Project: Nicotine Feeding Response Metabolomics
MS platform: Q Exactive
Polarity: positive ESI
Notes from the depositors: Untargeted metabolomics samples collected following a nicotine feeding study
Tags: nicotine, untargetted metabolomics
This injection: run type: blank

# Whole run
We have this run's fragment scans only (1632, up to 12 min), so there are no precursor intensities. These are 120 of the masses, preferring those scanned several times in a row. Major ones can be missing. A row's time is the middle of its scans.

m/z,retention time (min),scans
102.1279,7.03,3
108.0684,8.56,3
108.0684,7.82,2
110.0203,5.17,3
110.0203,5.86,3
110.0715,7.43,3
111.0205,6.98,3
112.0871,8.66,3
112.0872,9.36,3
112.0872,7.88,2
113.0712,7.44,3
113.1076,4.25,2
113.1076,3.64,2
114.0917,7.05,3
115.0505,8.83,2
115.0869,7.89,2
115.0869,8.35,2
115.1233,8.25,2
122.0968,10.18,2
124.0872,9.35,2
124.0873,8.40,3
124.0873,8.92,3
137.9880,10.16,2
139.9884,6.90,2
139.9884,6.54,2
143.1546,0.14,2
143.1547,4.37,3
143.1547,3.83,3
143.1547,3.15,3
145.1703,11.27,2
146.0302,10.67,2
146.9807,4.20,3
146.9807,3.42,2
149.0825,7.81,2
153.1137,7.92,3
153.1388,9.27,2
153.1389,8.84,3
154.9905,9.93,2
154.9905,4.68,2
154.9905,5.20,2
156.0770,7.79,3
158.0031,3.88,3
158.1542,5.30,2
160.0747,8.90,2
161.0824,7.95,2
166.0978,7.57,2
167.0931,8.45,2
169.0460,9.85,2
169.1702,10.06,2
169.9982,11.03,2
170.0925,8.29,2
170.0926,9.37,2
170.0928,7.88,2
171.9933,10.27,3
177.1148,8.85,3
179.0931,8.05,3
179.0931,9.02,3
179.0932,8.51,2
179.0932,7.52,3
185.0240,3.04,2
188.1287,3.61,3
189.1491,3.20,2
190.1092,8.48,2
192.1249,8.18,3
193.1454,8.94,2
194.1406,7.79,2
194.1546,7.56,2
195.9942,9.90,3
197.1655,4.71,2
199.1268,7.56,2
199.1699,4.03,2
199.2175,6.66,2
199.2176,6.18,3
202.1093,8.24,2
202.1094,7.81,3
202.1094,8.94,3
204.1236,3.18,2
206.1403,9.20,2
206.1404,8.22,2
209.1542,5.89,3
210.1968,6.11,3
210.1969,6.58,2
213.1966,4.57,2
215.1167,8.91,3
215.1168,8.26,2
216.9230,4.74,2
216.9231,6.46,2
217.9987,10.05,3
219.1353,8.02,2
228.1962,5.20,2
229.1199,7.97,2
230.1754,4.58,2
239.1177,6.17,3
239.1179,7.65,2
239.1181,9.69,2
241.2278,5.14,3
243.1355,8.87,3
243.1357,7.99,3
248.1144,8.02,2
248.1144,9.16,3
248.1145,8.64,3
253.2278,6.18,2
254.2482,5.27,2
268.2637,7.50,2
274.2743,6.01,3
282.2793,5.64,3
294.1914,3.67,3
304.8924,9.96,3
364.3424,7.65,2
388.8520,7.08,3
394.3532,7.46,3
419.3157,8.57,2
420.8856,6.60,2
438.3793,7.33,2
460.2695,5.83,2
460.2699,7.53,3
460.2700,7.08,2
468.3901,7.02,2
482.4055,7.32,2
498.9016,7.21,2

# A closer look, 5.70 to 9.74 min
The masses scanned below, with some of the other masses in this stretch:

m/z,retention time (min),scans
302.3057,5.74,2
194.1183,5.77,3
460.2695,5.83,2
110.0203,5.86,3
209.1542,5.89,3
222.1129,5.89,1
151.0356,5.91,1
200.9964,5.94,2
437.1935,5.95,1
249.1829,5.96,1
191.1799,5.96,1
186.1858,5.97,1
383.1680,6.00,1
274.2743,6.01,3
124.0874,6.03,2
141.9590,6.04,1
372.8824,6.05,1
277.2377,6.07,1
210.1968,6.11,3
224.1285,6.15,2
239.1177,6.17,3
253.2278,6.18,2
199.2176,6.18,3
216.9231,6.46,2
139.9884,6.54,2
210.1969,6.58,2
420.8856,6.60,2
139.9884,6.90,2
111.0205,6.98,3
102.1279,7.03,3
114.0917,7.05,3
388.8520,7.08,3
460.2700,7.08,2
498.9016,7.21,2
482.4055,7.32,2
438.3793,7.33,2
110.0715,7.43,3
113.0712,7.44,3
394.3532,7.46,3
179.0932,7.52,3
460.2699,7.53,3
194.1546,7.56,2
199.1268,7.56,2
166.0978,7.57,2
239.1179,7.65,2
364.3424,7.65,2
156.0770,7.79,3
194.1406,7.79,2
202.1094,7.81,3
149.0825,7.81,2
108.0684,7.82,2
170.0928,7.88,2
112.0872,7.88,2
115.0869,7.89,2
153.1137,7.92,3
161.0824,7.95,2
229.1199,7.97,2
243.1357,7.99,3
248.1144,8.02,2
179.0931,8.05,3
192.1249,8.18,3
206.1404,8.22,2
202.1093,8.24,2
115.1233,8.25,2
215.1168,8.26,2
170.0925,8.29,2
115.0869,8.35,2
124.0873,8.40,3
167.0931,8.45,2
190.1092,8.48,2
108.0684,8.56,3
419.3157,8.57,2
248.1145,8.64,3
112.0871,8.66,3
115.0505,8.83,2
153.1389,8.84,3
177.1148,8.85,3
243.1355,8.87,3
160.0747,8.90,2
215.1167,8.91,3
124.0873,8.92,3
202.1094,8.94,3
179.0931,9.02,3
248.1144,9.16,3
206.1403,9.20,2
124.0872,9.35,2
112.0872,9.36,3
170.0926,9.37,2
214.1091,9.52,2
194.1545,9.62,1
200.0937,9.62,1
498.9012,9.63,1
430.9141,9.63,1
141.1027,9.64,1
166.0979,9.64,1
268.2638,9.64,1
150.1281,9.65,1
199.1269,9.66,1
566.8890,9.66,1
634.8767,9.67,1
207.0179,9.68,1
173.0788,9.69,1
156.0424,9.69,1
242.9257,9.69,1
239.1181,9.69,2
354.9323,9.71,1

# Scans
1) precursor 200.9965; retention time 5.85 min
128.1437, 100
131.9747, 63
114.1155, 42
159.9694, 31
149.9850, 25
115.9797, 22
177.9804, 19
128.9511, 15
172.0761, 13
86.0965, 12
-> Likely inorganic or metal-containing ion.

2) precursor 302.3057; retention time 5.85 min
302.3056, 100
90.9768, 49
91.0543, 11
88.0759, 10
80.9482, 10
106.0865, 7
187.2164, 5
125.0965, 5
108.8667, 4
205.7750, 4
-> Best ion formula, uncertain: C18H40NO2+.

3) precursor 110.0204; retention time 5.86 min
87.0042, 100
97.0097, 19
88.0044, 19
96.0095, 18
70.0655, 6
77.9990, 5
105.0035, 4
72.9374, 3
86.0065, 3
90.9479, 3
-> Likely inorganic or metal-containing ion. This scan alone may not settle the call.

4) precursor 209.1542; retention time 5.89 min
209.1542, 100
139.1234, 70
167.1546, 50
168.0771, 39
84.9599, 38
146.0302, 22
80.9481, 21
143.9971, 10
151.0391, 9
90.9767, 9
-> Best ion formula, uncertain: C13H21O2+. This spectrum alone may not be enough to confirm it. Much of the strong signal is not assigned to this ion.

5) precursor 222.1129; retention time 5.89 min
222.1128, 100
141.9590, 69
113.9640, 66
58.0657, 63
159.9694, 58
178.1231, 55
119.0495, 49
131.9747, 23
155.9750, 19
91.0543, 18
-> Best ion formula, uncertain: C12H16NO3+.

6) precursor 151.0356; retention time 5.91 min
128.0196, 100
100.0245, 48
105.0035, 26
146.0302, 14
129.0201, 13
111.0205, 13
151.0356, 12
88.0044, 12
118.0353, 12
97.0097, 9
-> Likely magnesium adduct ion: MgC5H7N2O2+.

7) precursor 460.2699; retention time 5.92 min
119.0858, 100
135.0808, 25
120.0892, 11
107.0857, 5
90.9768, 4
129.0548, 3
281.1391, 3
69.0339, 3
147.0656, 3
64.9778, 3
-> By mass alone: 135.0808 C9H11O+, 119.0858 C9H11+. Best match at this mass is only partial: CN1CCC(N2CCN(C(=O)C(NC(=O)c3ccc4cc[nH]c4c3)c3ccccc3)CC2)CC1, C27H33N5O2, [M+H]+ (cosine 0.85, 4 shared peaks).

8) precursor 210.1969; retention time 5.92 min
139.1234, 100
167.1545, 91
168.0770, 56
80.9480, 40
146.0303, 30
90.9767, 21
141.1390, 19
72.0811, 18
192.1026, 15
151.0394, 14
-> Best ion formula, uncertain: C12H24N3+.
Peak assignments:
  72.0811 C4H10N+
  139.1234 C8H15N2+ loss of C4H9N
  141.1390 C8H17N2+ loss of C4H7N
  167.1545 C10H19N2+ loss of C2H5N

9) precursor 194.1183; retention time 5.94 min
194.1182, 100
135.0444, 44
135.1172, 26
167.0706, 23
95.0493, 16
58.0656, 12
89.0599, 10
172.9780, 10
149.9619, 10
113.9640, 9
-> Ion C11H16NO2+, likely [M+H]+ of C11H15NO2; structure open. This scan alone may not settle the call.
Peak assignments:
  58.0656 C3H8N+
  95.0493 C6H7O+ loss of C5H9NO
  135.0444 C8H7O2+ loss of C3H9N
  135.1172 C10H15+ loss of CHNO2
  194.1182 C11H16NO2+ (precursor)

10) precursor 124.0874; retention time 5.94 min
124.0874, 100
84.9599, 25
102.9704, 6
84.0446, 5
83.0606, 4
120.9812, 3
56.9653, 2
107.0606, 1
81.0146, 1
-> Best ion formula, uncertain: C6H10N3+. May be an in-source fragment.

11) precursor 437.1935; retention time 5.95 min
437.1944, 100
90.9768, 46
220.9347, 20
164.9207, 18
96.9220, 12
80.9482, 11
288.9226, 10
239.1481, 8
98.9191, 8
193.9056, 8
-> Best ion formula, uncertain: C24H30NaO6+. This scan alone may not settle the call. Much of the strong signal is not assigned to this ion.

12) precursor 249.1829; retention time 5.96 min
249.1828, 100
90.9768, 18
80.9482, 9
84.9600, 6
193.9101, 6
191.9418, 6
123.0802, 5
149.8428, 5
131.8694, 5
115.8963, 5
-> Ion formula C14H26NaO2+; adduct and structure open. This ion alone may not settle the call.

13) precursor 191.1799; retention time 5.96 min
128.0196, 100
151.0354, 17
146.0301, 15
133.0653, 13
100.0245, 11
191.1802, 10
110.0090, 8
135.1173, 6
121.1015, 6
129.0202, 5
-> Best ion formula, uncertain: C14H23+. This scan alone may not settle the call. Much of the strong signal is not assigned to this ion.

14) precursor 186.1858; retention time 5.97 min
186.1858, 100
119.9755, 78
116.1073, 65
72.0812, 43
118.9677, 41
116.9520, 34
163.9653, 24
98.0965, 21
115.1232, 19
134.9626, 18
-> Ion C11H24NO+, likely [M+H]+ of C11H23NO; structure open. Much of the strong signal is not assigned to this ion.

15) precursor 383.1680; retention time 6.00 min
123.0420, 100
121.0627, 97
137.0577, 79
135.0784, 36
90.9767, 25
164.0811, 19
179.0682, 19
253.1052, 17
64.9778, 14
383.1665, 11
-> Best ion formula, uncertain: C17H28NaO8+. This ion alone may not settle the call.
Peak assignments:
  121.0627 C6H10NaO+
  123.0420 C5H8NaO2+
  135.0784 C7H12NaO+
  137.0577 C6H10NaO2+
  179.0682 C8H12NaO3+
  253.1052 C11H18NaO5+
  383.1665 C17H28NaO8+ (precursor)

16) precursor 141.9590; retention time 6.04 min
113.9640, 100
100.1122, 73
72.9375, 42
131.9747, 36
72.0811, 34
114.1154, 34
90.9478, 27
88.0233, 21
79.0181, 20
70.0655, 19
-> Likely inorganic or metal-containing ion. This scan alone may not settle the call.

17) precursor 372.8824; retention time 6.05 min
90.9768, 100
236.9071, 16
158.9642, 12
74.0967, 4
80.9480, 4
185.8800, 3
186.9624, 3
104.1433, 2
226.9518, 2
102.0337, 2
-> Likely inorganic or metal-containing ion.

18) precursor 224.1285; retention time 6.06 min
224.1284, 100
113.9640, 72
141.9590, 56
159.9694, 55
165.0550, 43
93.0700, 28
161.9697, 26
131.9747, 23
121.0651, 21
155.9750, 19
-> Best ion formula, uncertain: C12H18NO3+. This scan alone may not settle the call. Much of the strong signal is not assigned to this ion.

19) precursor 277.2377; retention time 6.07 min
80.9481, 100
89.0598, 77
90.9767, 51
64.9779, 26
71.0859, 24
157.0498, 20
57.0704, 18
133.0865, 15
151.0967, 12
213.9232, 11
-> Ion formula C15H33O4+; adduct and structure open. Much of the strong signal is not assigned to this ion.

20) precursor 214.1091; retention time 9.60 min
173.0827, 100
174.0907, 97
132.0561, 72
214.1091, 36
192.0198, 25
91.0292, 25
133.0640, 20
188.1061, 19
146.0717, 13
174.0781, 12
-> Ion formula C11H12N5+; adduct and structure open. This scan alone may not settle the call.
Peak assignments:
  91.0292 C5H3N2+
  132.0561 C7H6N3+ loss of C4H6N2
  133.0640 C7H7N3+•
  146.0717 C8H8N3+ loss of C3H4N2
  173.0827 C9H9N4+ loss of C2H3N
  174.0781 C8H8N5+ loss of C3H4
  174.0907 C9H10N4+•
  188.1061 C10H12N4+•
  214.1091 C11H12N5+ (precursor)

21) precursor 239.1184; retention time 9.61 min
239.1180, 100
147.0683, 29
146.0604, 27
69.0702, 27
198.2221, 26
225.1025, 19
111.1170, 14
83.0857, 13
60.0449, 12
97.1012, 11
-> Best ion formula, uncertain: C15H15N2O+. This spectrum alone may not be enough to confirm it.
Peak assignments:
  60.0449 C2H6NO+
  69.0702 C5H9+
  146.0604 C9H8NO+ loss of C6H7N
  147.0683 C9H9NO+•
  225.1025 C14H13N2O+ loss of CH2
  239.1180 C15H15N2O+ (precursor)

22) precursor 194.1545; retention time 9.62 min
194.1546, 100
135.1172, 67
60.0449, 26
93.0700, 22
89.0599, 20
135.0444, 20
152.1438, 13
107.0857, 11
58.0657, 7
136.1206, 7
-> Ion C12H20NO+, likely [M+H]+ of C12H19NO; structure open.
Structure candidates for C12H19NO [M+H]+, most likely first:
  N-(1-adamantyl)acetamide, CC(=O)NC12CC3CC(CC(C3)C1)C2 0.06
  N-(4,7,7-trimethyl-3-bicyclo[4.1.0]hept-4-enyl)acetamide, CC(=O)NC1CC2C(C=C1C)C2(C)C 0.04
  other 0.90
Peak assignments:
  58.0657 C3H8N+
  60.0449 C2H6NO+
  93.0700 C7H9+
  107.0857 C8H11+ loss of C4H9NO
  135.1172 C10H15+ loss of C2H5NO
  152.1438 C10H18N+ loss of C2H2O
  194.1546 C12H20NO+ (precursor)

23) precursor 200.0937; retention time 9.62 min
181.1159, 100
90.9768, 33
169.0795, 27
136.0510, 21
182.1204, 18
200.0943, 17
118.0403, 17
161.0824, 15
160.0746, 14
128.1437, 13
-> Best ion formula, uncertain: C10H10N5+. This spectrum alone may not be enough to confirm it. Much of the strong signal is not assigned to this ion.

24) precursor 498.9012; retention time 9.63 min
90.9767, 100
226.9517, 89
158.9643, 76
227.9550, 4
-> Likely salt cluster ion.

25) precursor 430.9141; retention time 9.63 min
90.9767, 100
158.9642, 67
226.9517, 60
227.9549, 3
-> Likely salt cluster ion.

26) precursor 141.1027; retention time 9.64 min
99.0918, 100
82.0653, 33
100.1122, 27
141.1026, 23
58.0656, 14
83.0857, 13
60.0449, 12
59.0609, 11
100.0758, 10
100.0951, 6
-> Ion C7H13N2O+, likely [M+H]+ of C7H12N2O; structure open.
Peak assignments:
  58.0656 C3H8N+ loss of C4H5NO
  59.0609 C2H7N2+ loss of C5H6O
  60.0449 C2H6NO+ loss of C5H7N
  82.0653 C5H8N+ loss of C2H5NO
  83.0857 C6H11+ loss of CH2N2O
  99.0918 C5H11N2+ loss of C2H2O
  100.0758 C5H10NO+ loss of C2H3N
  141.1026 C7H13N2O+ (precursor)

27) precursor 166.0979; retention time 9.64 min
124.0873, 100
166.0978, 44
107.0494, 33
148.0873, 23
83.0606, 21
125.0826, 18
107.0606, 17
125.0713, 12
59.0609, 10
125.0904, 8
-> Best ion formula, uncertain: C8H12N3O+.
Peak assignments:
  59.0609 C2H7N2+
  83.0606 C4H7N2+ loss of C4H5NO
  107.0494 C7H7O+ loss of CH5N3
  107.0606 C6H7N2+ loss of C2H5NO
  124.0873 C6H10N3+ loss of C2H2O
  125.0713 C6H9N2O+ loss of C2H3N
  148.0873 C8H10N3+ loss of H2O
  166.0978 C8H12N3O+ (precursor)

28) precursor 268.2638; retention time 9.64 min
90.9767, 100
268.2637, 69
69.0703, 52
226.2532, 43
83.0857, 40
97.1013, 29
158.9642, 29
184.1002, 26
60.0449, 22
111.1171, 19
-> Best ion formula, uncertain: C17H34NO+.
Structure candidates for C17H33NO [M+H]+, most likely first:
  N-[(E)-pentadec-2-enyl]acetamide, CCCCCCCCCCCCC=CCNC(C)=O 0.20
  other 0.80
Peak assignments:
  60.0449 C2H6NO+
  69.0703 C5H9+
  83.0857 C6H11+
  97.1013 C7H13+
  111.1171 C8H15+
  226.2532 C15H32N+ loss of C2H2O
  268.2637 C17H34NO+ (precursor)

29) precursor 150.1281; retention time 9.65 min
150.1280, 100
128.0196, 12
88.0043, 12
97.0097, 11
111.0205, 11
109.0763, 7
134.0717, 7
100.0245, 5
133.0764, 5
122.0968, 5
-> Best ion formula, uncertain: C10H16N+. This scan alone may not settle the call.

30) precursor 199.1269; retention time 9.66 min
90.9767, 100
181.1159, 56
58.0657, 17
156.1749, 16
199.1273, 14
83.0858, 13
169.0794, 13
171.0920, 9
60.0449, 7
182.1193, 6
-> Mass differences fit H2O to 181.1159. By mass alone: 83.0858 C6H11+, 58.0657 C3H8N+.

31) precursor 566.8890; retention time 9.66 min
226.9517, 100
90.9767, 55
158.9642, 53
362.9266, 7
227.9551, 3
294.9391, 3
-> Likely salt cluster ion.

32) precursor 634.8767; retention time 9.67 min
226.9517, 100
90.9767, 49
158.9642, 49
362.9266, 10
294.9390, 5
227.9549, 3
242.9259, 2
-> Likely salt cluster ion.

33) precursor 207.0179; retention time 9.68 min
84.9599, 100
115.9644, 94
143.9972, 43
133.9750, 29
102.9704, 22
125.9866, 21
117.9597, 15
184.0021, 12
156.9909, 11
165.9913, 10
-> Likely inorganic or metal-containing ion.

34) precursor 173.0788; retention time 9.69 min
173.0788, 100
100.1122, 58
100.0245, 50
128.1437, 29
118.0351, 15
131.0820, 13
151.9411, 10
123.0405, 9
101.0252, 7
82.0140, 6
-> Best ion formula, uncertain: C6H14NaO4+. This spectrum alone may not be enough to confirm it. Much of the strong signal is not assigned to this ion.

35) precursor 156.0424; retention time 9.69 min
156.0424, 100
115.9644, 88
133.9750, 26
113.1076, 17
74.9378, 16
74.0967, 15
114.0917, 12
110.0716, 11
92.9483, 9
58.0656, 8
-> Likely inorganic or metal-containing ion. This scan alone may not settle the call.

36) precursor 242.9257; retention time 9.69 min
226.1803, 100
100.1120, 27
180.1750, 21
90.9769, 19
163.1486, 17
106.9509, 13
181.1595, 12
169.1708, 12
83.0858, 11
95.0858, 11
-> Likely salt cluster ion: C3HO4F3Na2K+. This scan alone may not settle the call.

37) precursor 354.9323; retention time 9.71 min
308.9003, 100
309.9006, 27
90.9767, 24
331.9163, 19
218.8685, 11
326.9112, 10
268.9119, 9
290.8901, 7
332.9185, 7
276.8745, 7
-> Likely inorganic or metal-containing ion.

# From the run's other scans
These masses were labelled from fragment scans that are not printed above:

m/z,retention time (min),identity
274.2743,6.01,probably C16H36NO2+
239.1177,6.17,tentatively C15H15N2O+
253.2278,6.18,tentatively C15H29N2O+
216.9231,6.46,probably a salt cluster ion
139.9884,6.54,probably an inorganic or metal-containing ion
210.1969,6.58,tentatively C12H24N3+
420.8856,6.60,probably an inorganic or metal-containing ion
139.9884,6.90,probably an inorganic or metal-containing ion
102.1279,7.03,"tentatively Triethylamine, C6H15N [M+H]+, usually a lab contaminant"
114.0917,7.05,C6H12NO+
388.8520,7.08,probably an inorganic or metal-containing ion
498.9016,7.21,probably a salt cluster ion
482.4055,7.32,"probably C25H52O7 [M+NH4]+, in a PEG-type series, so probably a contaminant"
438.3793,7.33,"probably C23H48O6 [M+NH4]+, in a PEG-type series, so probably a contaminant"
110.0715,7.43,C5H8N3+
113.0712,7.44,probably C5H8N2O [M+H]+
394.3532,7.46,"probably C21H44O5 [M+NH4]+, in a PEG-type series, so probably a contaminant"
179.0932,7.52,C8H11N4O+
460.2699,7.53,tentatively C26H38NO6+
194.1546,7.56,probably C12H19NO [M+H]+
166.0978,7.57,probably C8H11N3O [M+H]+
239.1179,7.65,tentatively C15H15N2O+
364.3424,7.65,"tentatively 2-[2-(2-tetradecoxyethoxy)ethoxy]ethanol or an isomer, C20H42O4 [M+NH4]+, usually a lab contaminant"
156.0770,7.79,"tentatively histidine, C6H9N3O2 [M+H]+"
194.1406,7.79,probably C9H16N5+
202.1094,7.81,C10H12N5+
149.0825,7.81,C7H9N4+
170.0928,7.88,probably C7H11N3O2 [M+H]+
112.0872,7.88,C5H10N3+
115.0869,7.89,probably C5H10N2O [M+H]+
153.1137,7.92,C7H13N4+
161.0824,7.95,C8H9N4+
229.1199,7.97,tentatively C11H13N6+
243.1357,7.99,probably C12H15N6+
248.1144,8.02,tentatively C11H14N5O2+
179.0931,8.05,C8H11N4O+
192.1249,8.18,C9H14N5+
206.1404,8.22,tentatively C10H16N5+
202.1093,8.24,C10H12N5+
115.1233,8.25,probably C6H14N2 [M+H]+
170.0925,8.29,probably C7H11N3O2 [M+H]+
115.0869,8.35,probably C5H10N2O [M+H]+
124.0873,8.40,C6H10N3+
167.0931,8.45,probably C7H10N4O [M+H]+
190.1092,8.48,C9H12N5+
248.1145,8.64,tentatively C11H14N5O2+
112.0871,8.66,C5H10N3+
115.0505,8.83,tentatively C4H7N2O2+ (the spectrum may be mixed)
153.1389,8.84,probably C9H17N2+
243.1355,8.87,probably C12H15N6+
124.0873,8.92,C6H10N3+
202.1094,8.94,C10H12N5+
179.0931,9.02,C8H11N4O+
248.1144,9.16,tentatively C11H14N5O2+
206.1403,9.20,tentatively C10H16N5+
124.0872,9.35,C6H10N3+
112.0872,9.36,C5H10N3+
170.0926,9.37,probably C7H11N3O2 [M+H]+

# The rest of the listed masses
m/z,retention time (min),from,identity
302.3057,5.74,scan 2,tentatively C18H40NO2+
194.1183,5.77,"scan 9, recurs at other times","probably C11H15NO2 [M+H]+ (perhaps background, or a peak's tail)"
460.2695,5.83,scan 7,unknown
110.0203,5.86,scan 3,probably an inorganic or metal-containing ion
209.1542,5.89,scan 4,tentatively C13H21O2+ (the spectrum may be mixed)
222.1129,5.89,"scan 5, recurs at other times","tentatively C12H16NO3+ (perhaps background, or a peak's tail)"
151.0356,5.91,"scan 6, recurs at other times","probably a magnesium adduct ion (perhaps background, or a peak's tail)"
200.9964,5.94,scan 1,probably an inorganic or metal-containing ion
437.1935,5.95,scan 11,tentatively C24H30NaO6+ (the spectrum may be mixed)
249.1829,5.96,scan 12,probably C14H26NaO2+
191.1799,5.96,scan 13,tentatively C14H23+ (the spectrum may be mixed)
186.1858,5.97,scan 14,probably C11H23NO [M+H]+ (the spectrum may be mixed)
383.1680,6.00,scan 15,tentatively C17H28NaO8+
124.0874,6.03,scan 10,tentatively C6H10N3+
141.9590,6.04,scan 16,probably an inorganic or metal-containing ion
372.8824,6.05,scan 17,probably an inorganic or metal-containing ion
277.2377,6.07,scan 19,probably C15H33O4+ (the spectrum may be mixed)
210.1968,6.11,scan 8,tentatively C12H24N3+
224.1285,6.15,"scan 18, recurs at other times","tentatively C12H18NO3+ (the spectrum may be mixed) (perhaps background, or a peak's tail)"
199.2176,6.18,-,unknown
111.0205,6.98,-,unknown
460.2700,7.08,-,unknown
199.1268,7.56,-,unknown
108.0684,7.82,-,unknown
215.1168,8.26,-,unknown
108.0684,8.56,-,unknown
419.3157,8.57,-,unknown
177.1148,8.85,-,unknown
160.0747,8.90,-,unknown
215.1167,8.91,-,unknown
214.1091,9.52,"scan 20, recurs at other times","probably C11H12N5+ (perhaps background, or a peak's tail)"
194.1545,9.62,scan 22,probably C12H19NO [M+H]+
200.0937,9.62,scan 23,tentatively C10H10N5+ (the spectrum may be mixed)
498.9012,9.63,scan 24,probably a salt cluster ion
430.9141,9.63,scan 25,probably a salt cluster ion
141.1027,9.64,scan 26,probably C7H12N2O [M+H]+
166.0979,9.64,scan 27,tentatively C8H12N3O+
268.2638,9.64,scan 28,tentatively C17H34NO+
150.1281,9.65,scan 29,tentatively C10H16N+
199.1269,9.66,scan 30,unknown
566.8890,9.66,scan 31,probably a salt cluster ion
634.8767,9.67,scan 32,probably a salt cluster ion
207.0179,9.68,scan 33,probably an inorganic or metal-containing ion
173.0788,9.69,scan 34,tentatively C6H14NaO4+ (the spectrum may be mixed)
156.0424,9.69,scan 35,probably an inorganic or metal-containing ion
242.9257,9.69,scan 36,probably a salt cluster ion
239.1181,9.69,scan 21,tentatively C15H15N2O+
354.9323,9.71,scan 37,probably an inorganic or metal-containing ion